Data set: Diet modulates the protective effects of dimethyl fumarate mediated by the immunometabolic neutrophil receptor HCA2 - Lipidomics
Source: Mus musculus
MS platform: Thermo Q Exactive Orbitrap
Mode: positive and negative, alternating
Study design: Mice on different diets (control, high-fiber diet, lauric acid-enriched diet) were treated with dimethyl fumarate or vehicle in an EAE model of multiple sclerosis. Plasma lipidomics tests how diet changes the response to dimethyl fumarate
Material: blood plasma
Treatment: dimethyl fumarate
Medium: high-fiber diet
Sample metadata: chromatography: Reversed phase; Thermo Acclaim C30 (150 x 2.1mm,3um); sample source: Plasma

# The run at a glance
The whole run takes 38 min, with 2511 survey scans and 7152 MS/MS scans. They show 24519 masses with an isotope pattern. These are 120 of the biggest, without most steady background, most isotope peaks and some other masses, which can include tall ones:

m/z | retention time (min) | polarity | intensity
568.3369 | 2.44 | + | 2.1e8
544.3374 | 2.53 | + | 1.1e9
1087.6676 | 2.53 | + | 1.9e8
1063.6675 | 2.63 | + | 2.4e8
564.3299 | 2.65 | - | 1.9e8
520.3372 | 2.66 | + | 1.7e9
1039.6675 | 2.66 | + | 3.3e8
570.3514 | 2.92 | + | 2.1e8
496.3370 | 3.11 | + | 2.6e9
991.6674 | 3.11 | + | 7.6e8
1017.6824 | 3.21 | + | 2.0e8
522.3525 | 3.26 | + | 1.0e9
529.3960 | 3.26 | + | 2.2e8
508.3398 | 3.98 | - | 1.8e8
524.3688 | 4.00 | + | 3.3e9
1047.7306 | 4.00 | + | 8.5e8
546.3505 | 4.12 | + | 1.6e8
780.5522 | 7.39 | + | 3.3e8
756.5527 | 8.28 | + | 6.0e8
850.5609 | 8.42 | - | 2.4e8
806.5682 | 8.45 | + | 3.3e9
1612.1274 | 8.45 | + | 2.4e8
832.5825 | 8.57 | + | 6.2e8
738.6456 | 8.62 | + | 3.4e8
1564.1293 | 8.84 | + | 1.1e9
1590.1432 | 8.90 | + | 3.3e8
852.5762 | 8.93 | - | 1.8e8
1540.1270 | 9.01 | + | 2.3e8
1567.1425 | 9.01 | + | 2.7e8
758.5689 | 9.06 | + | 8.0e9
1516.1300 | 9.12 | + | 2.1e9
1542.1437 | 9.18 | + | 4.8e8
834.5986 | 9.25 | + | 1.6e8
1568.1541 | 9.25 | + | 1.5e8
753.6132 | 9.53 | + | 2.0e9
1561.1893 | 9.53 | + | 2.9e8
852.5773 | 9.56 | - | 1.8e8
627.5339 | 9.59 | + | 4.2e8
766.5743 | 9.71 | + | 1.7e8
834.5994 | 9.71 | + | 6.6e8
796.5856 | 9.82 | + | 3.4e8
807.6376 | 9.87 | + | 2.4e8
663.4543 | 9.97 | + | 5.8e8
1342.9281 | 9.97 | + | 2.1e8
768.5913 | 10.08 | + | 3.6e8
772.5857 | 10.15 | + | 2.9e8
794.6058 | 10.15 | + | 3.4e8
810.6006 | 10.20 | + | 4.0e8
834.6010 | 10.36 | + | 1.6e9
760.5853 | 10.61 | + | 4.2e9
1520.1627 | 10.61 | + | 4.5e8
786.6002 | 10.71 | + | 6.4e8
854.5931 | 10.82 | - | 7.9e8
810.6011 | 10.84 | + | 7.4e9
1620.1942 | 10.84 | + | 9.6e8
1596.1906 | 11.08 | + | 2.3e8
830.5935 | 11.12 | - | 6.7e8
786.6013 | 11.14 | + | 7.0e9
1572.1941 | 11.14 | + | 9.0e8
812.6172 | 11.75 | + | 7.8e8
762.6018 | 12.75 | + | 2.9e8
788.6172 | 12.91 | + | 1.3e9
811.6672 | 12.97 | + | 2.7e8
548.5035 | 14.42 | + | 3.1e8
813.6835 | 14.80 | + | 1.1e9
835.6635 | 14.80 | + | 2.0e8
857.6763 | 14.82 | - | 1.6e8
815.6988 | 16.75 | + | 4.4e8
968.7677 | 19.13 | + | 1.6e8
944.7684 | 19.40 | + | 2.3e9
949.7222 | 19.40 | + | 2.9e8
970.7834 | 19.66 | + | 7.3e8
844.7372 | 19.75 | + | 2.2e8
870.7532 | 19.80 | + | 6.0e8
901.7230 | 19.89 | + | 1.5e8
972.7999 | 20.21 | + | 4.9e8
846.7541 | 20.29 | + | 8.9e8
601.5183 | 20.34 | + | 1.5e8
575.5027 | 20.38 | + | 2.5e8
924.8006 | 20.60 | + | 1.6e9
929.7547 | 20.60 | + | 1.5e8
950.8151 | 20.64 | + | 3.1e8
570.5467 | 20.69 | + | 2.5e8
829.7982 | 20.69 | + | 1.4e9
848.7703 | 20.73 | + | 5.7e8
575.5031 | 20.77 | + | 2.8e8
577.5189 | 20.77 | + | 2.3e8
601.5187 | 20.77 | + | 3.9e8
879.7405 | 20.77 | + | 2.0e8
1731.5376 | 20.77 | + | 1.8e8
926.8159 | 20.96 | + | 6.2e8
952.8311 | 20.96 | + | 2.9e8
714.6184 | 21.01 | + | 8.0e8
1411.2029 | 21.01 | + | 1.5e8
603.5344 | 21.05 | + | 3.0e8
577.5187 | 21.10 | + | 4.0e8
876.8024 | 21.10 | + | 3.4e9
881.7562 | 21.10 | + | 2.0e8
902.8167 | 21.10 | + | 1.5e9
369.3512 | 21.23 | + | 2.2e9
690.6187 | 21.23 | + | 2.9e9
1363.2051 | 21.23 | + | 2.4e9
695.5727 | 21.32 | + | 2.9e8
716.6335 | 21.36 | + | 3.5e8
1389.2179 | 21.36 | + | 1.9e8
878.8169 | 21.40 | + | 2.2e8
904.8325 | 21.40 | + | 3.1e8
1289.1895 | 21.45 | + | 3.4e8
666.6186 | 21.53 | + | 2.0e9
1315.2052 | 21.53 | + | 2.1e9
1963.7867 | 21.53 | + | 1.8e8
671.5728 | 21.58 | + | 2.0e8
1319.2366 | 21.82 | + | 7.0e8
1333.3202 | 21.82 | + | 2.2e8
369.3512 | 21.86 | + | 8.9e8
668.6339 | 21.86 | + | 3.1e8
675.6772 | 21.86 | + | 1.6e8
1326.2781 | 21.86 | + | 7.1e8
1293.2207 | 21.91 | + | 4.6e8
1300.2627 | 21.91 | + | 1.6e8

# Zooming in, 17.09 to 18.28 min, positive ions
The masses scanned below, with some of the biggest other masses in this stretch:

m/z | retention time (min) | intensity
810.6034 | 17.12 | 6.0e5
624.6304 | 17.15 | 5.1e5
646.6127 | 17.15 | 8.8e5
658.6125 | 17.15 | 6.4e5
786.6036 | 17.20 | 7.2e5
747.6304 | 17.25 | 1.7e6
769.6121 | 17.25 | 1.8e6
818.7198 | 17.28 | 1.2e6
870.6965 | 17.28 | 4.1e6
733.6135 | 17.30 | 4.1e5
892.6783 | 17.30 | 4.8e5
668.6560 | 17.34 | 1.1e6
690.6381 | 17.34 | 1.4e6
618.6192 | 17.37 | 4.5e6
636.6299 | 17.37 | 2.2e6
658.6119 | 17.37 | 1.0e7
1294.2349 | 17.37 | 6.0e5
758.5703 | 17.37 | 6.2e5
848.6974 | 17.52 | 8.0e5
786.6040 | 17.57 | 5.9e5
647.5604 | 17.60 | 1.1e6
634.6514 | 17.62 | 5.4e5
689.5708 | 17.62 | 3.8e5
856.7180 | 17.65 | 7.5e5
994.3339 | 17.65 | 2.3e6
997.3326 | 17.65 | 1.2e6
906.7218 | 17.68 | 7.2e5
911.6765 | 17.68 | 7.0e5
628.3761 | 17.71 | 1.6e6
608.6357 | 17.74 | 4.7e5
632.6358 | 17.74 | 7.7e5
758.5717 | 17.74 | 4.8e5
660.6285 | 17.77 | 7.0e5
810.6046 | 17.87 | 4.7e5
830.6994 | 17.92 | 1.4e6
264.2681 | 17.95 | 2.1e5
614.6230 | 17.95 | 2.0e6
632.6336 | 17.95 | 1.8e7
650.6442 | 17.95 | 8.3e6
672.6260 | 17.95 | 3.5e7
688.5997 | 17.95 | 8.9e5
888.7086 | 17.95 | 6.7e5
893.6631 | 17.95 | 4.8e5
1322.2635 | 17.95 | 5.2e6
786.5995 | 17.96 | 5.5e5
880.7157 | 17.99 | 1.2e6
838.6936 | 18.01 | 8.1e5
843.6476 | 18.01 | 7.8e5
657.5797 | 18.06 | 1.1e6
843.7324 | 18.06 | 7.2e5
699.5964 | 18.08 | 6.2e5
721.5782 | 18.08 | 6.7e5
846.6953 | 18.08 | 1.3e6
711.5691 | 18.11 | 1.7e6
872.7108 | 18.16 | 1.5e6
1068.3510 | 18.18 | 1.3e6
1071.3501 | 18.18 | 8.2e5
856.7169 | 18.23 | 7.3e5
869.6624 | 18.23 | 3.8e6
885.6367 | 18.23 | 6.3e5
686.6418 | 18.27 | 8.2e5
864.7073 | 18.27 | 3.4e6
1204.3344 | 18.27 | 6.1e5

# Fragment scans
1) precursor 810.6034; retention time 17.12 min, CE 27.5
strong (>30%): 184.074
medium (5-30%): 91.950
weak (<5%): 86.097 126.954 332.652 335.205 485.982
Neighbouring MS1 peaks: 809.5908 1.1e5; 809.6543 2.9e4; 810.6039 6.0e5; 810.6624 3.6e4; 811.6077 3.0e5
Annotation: [M+H]+ of PC 38:4, C46H84NO8P (rule-based lipid annotation). Only the total of carbons and double bonds is known.
Assigned peaks: m/z 184.074 C5H15NO4P+

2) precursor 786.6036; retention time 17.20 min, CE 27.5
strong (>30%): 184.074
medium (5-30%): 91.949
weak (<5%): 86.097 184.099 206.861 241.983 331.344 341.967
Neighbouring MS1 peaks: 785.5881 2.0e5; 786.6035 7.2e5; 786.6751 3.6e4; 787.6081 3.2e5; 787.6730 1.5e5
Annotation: PC 36:2, C44H84NO8P, [M+H]+; phosphatidylcholine by its class-specific fragments.
Assigned peaks: m/z 86.097 C5H12N+; m/z 184.074 C5H15NO4P+

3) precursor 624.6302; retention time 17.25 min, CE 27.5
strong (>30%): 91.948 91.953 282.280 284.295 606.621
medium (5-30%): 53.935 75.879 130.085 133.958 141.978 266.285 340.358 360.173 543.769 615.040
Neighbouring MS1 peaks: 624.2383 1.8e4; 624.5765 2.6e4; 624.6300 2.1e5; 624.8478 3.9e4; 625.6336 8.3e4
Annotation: C40H82NO3+; most likely C40H81NO3 as [M+H]+. No structure assigned. Likely class: Sphingolipids.
Assigned peaks: m/z 266.285 C18H36N+; m/z 282.280 C18H36NO+; m/z 284.295 C18H38NO+; m/z 340.358 C22H46NO+; m/z 606.621 C40H80NO2+ (H2O lost)

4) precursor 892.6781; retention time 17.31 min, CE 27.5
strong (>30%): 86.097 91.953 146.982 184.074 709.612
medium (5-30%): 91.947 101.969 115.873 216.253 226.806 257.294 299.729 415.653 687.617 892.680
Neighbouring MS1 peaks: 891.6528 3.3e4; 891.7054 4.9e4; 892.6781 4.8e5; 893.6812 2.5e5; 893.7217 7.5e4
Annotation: Lipid PC 42:2 (C50H96NO8P, [M+Na]+); chains and positions are not fixed. Another ion of the same compound would help confirm this.
Assigned peaks: m/z 86.097 C5H12N+; m/z 146.982 C2H5NaO4P+; m/z 892.680 C50H96NNaO8P+ (precursor)

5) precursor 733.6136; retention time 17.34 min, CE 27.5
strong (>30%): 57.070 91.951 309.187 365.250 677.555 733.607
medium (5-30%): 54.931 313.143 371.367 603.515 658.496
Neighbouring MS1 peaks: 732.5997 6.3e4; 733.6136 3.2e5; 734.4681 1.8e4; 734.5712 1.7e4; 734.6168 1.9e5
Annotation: Precursor loses C4H8 to 677.555. Small ions: 57.070 C4H9+.

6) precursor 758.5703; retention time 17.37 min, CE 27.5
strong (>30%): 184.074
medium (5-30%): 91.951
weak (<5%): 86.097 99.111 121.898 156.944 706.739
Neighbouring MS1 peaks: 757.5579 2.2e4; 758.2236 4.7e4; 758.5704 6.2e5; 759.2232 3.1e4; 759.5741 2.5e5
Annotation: phosphatidylcholine; PC 34:2; C42H80NO8P; [M+H]+. Only the total of carbons and double bonds is known.
Assigned peaks: m/z 184.074 C5H15NO4P+

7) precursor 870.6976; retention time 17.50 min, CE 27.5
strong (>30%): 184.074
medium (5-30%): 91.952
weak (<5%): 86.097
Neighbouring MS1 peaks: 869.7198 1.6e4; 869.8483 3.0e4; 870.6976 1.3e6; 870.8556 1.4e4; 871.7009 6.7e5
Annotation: Elutes with scan 4, and together they fit one molecule, C50H96NO8P, as [M+Na]+ there and [M+H]+ here. Fragments are those of a phosphatidylcholine. Mass fits PC 42:2, C50H96NO8P, as [M+H]+. Only the total of carbons and double bonds is known.
Assigned peaks: m/z 184.074 C5H15NO4P+

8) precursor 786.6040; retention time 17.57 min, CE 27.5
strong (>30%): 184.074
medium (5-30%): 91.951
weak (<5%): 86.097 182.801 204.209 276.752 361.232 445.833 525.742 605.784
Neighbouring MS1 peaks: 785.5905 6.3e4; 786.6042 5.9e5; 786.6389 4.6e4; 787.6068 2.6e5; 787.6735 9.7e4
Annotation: Level 3: PC 36:2 | C44H84NO8P | [M+H]+.
Assigned peaks: m/z 184.074 C5H15NO4P+

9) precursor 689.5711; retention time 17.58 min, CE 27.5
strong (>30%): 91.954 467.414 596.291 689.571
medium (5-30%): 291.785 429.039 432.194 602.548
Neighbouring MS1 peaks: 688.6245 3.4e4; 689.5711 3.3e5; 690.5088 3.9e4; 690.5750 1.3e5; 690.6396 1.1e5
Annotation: Ion formula C41H78NaO6+; adduct and structure open. Another ion of the same compound would help confirm this. Some main peaks are unassigned, so the spectrum may be mixed.

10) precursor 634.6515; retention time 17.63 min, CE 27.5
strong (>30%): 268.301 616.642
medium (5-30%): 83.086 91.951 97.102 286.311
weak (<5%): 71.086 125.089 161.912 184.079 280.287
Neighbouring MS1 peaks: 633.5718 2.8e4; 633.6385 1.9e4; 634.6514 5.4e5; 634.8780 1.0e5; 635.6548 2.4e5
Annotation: Ion formula C42H84NO2+; adduct and structure open.
Assigned peaks: m/z 71.086 C5H11+; m/z 83.086 C6H11+; m/z 97.102 C7H13+; m/z 268.301 C18H38N+; m/z 286.311 C18H40NO+; m/z 616.642 C42H82NO+ (H2O lost)

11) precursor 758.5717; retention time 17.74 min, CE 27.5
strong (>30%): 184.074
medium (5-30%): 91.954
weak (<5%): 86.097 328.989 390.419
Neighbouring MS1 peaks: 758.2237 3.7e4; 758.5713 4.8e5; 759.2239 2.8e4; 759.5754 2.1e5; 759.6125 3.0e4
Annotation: phosphatidylcholine; PC 34:2; C42H80NO8P; [M+H]+.
Assigned peaks: m/z 184.074 C5H15NO4P+

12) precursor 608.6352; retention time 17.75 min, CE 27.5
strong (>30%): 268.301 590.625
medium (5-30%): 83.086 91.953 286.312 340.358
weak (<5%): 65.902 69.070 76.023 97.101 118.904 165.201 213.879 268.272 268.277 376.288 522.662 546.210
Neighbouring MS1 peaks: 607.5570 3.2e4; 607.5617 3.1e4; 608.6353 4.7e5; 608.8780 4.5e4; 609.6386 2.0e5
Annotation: C40H82NO2+; most likely C40H81NO2 as [M+H]+. No structure assigned.
Assigned peaks: m/z 69.070 C5H9+; m/z 83.086 C6H11+; m/z 97.101 C7H13+; m/z 268.301 C18H38N+; m/z 286.312 C18H40NO+; m/z 340.358 C22H46NO+; m/z 590.625 C40H80NO+ (H2O lost)

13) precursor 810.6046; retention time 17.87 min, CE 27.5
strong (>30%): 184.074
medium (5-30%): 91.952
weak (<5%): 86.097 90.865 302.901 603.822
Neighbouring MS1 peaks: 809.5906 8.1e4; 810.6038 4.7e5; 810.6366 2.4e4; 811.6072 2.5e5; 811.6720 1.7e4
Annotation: Fragments are those of a phosphatidylcholine. Mass fits PC 38:4, C46H84NO8P, as [M+H]+.
Assigned peaks: m/z 184.074 C5H15NO4P+

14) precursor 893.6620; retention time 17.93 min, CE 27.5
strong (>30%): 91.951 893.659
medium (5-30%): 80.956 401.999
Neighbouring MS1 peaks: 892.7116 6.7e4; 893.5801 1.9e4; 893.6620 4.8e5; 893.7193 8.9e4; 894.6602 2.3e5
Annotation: Ion formula probably C57H90NaO6+. Another ion of the same compound would help confirm this. Some main peaks are unassigned, so the spectrum may be mixed.

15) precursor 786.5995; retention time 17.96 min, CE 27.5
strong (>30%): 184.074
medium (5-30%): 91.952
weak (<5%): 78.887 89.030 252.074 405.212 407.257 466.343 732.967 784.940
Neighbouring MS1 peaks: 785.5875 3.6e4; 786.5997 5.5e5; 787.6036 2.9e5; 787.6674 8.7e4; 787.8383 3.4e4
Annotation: Level 3: PC 36:2 | C44H84NO8P | [M+H]+. Only the total of carbons and double bonds is known.
Assigned peaks: m/z 184.074 C5H15NO4P+

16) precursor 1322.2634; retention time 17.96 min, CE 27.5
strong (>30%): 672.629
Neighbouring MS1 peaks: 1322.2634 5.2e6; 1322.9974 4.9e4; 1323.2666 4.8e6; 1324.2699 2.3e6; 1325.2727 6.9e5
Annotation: Ion formula probably C84H166N2NaO6+. Another ion of the same compound would help confirm this. Some main peaks are unassigned, so the spectrum may be mixed.

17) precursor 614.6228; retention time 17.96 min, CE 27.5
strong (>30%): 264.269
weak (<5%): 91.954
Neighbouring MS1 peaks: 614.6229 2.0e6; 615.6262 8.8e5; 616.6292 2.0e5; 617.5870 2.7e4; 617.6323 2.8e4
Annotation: A weak lead: Cer 42:1;O2, C42H83NO3, [M+H-2H2O]+. This scan alone may not settle the call.
Assigned peaks: m/z 264.269 C18H34N+

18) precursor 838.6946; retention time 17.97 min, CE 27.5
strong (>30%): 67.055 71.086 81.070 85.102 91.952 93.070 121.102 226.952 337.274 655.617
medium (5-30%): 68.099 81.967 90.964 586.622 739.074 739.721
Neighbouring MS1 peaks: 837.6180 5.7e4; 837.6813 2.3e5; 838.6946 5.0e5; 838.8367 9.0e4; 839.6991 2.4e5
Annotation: Ion formula probably C53H92NO6+.
Assigned peaks: m/z 67.055 C5H7+; m/z 71.086 C5H11+; m/z 81.070 C6H9+; m/z 85.102 C6H13+; m/z 93.070 C7H9+; m/z 121.102 C9H13+; m/z 337.274 C21H37O3+; m/z 655.617 C48H79+ (C5H13NO6 lost)

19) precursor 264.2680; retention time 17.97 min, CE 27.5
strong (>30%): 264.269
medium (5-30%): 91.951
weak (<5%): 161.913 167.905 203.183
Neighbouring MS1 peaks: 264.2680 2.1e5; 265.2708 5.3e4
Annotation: Ion formula probably C18H34N+. Possibly formed in the source.

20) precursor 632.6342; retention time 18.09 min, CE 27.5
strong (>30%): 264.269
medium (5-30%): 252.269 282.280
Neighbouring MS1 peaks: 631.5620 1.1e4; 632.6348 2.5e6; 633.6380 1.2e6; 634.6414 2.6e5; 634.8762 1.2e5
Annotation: The fragments point to ceramide: Cer 18:1;O2/24:0, C42H83NO3, [M+H-H2O]+. Double-bond positions are not determined.
Assigned peaks: m/z 252.269 C17H34N+; m/z 264.269 C18H34N+; m/z 282.280 C18H36NO+

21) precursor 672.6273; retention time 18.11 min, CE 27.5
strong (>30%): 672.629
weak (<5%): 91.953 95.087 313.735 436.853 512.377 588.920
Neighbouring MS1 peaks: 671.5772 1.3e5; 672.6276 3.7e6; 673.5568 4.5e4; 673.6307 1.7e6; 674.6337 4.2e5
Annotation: Likely inorganic or metal-containing ion.

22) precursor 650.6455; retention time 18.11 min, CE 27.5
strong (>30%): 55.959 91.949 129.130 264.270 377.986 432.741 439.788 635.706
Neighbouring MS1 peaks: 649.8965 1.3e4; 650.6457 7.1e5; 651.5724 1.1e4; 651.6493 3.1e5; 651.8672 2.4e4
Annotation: A weak lead: Cer 42:1;O2, C42H83NO3, [M+H]+. Some main peaks are unassigned, so the spectrum may be mixed.

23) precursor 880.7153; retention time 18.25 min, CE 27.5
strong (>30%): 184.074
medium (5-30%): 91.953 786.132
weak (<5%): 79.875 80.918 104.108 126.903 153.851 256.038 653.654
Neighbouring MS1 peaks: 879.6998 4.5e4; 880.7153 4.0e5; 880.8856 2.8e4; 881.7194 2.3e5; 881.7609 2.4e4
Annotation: ether phosphatidylcholine; PC O-44:4; C52H98NO7P; [M+H]+.
Assigned peaks: m/z 104.108 C5H14NO+; m/z 184.074 C5H15NO4P+

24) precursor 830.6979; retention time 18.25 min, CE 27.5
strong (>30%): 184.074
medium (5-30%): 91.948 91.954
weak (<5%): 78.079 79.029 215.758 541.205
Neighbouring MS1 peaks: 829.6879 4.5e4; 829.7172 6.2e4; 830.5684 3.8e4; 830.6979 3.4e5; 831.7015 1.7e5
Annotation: ether phosphatidylcholine; PC O-40:1; C48H96NO7P; [M+H]+.
Assigned peaks: m/z 184.074 C5H15NO4P+

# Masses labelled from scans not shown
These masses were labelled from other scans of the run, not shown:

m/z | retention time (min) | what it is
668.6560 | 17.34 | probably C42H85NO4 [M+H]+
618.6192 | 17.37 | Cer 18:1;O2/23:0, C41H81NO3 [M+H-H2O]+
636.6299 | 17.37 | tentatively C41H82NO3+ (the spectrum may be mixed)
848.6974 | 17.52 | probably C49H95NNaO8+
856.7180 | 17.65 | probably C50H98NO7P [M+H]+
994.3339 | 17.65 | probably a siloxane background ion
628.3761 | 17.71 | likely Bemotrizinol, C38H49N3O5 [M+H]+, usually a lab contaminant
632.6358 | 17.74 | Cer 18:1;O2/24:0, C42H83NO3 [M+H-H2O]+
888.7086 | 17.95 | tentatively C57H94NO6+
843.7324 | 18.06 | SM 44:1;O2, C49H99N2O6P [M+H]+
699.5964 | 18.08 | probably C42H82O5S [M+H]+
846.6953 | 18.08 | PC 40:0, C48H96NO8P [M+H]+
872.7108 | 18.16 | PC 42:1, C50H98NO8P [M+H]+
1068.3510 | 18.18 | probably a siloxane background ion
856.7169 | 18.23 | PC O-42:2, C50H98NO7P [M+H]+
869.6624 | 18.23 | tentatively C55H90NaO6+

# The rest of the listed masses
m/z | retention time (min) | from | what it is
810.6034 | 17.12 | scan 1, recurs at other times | PC 38:4, C46H84NO8P [M+H]+ (perhaps background, or a peak's tail)
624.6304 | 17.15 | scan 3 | probably C40H81NO3 [M+H]+
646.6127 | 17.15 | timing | probably [M+Na]+ of the molecule that gives 624.6304 (C40H81NO3)
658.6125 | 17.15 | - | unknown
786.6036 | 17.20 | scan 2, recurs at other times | PC 36:2, C44H84NO8P [M+H]+ (perhaps background, or a peak's tail)
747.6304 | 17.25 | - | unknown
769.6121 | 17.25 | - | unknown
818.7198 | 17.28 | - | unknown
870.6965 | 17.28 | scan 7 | PC 42:2, C50H96NO8P [M+H]+
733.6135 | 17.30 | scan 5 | unknown
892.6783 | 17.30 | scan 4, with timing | probably [M+Na]+ of the molecule that gives 870.6965 (PC 42:2)
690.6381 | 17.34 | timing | probably [M+Na]+ of the molecule that gives 668.6560 (C42H85NO4)
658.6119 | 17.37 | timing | probably [M+Na]+ of the molecule that gives 636.6299 (tentatively C41H81NO3)
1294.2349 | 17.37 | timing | probably [2M+Na]+ of the molecule that gives 618.6192 (Cer 18:1;O2/23:0)
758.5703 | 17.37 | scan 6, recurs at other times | PC 34:2, C42H80NO8P [M+H]+ (perhaps background, or a peak's tail)
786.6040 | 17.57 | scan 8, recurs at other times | PC 36:2, C44H84NO8P [M+H]+ (perhaps background, or a peak's tail)
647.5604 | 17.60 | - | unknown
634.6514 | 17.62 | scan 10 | C42H84NO2+
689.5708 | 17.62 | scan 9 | probably C41H78NaO6+ (the spectrum may be mixed)
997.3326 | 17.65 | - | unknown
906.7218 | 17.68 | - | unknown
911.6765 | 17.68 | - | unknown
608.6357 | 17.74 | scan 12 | probably C40H81NO2 [M+H]+
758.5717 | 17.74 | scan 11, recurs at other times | PC 34:2, C42H80NO8P [M+H]+ (perhaps background, or a peak's tail)
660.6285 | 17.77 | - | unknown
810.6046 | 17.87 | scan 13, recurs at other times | PC 38:4, C46H84NO8P [M+H]+ (perhaps background, or a peak's tail)
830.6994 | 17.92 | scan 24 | PC O-40:1, C48H96NO7P [M+H]+
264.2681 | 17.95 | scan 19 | tentatively C18H34N+
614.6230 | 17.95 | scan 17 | tentatively Cer 42:1;O2, C42H83NO3 [M+H-2H2O]+
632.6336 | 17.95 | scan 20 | Cer 18:1;O2/24:0, C42H83NO3 [M+H-H2O]+
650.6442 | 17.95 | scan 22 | tentatively Cer 42:1;O2, C42H83NO3 [M+H]+ (the spectrum may be mixed)
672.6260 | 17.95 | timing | probably [M+Na]+ of the molecule that gives 650.6442 (tentatively Cer 42:1;O2)
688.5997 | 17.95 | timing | probably [M+K]+ of the molecule that gives 650.6442 (tentatively Cer 42:1;O2)
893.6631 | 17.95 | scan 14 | tentatively C57H90NaO6+ (the spectrum may be mixed)
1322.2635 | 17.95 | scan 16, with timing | probably [2M+Na]+ of the molecule that gives 632.6336 (Cer 18:1;O2/24:0)
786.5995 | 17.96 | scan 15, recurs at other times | PC 36:2, C44H84NO8P [M+H]+ (perhaps background, or a peak's tail)
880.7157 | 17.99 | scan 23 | PC O-44:4, C52H98NO7P [M+H]+
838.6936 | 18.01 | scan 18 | tentatively C53H92NO6+
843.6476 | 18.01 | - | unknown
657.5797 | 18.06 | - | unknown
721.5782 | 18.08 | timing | probably [M+Na]+ of the molecule that gives 699.5964 (C42H82O5S)
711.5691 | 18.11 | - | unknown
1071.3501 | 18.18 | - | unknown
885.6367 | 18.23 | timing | probably [M+K]+ of the molecule that gives 869.6624 (tentatively C55H90O6)
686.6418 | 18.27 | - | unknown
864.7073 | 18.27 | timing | probably [M+NH4]+ of the molecule that gives 869.6624 (tentatively C55H90O6)
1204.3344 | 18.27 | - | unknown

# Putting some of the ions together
- At 17.15 min, 2 masses probably come from one molecule, C40H81NO3: 624.6304 [M+H]+ and 646.6127 [M+Na]+.
- At 17.28 min, 2 masses probably come from one molecule, PC 42:2 (C50H96NO8P): 870.6965 [M+H]+ and 892.6783 [M+Na]+.
- At 17.34 min, 2 masses probably come from one molecule, C42H85NO4: 668.6560 [M+H]+ and 690.6381 [M+Na]+.
- At 17.37 min, 2 masses probably come from one molecule, Cer 18:1;O2/23:0 (C41H81NO3): 618.6192 [M+H-H2O]+ and 1294.2349 [2M+Na]+.
- At 17.37 min, 2 masses probably come from one molecule, C41H81NO3: 636.6299 [M+H]+ and 658.6119 [M+Na]+.
- At 17.95 min, 2 masses probably come from one molecule, Cer 18:1;O2/24:0 (C42H83NO3): 632.6336 [M+H-H2O]+ and 1322.2635 [2M+Na]+.
- At 17.95 min, 3 masses probably come from one molecule, tentatively Cer 42:1;O2 (C42H83NO3): 650.6442 [M+H]+, 672.6260 [M+Na]+ and 688.5997 [M+K]+.
- At 18.08 min, 2 masses probably come from one molecule, C42H82O5S: 699.5964 [M+H]+ and 721.5782 [M+Na]+.
- At 18.23 min, 3 masses probably come from one molecule, C55H90O6: 869.6624 [M+Na]+, 864.7073 [M+NH4]+ and 885.6367 [M+K]+.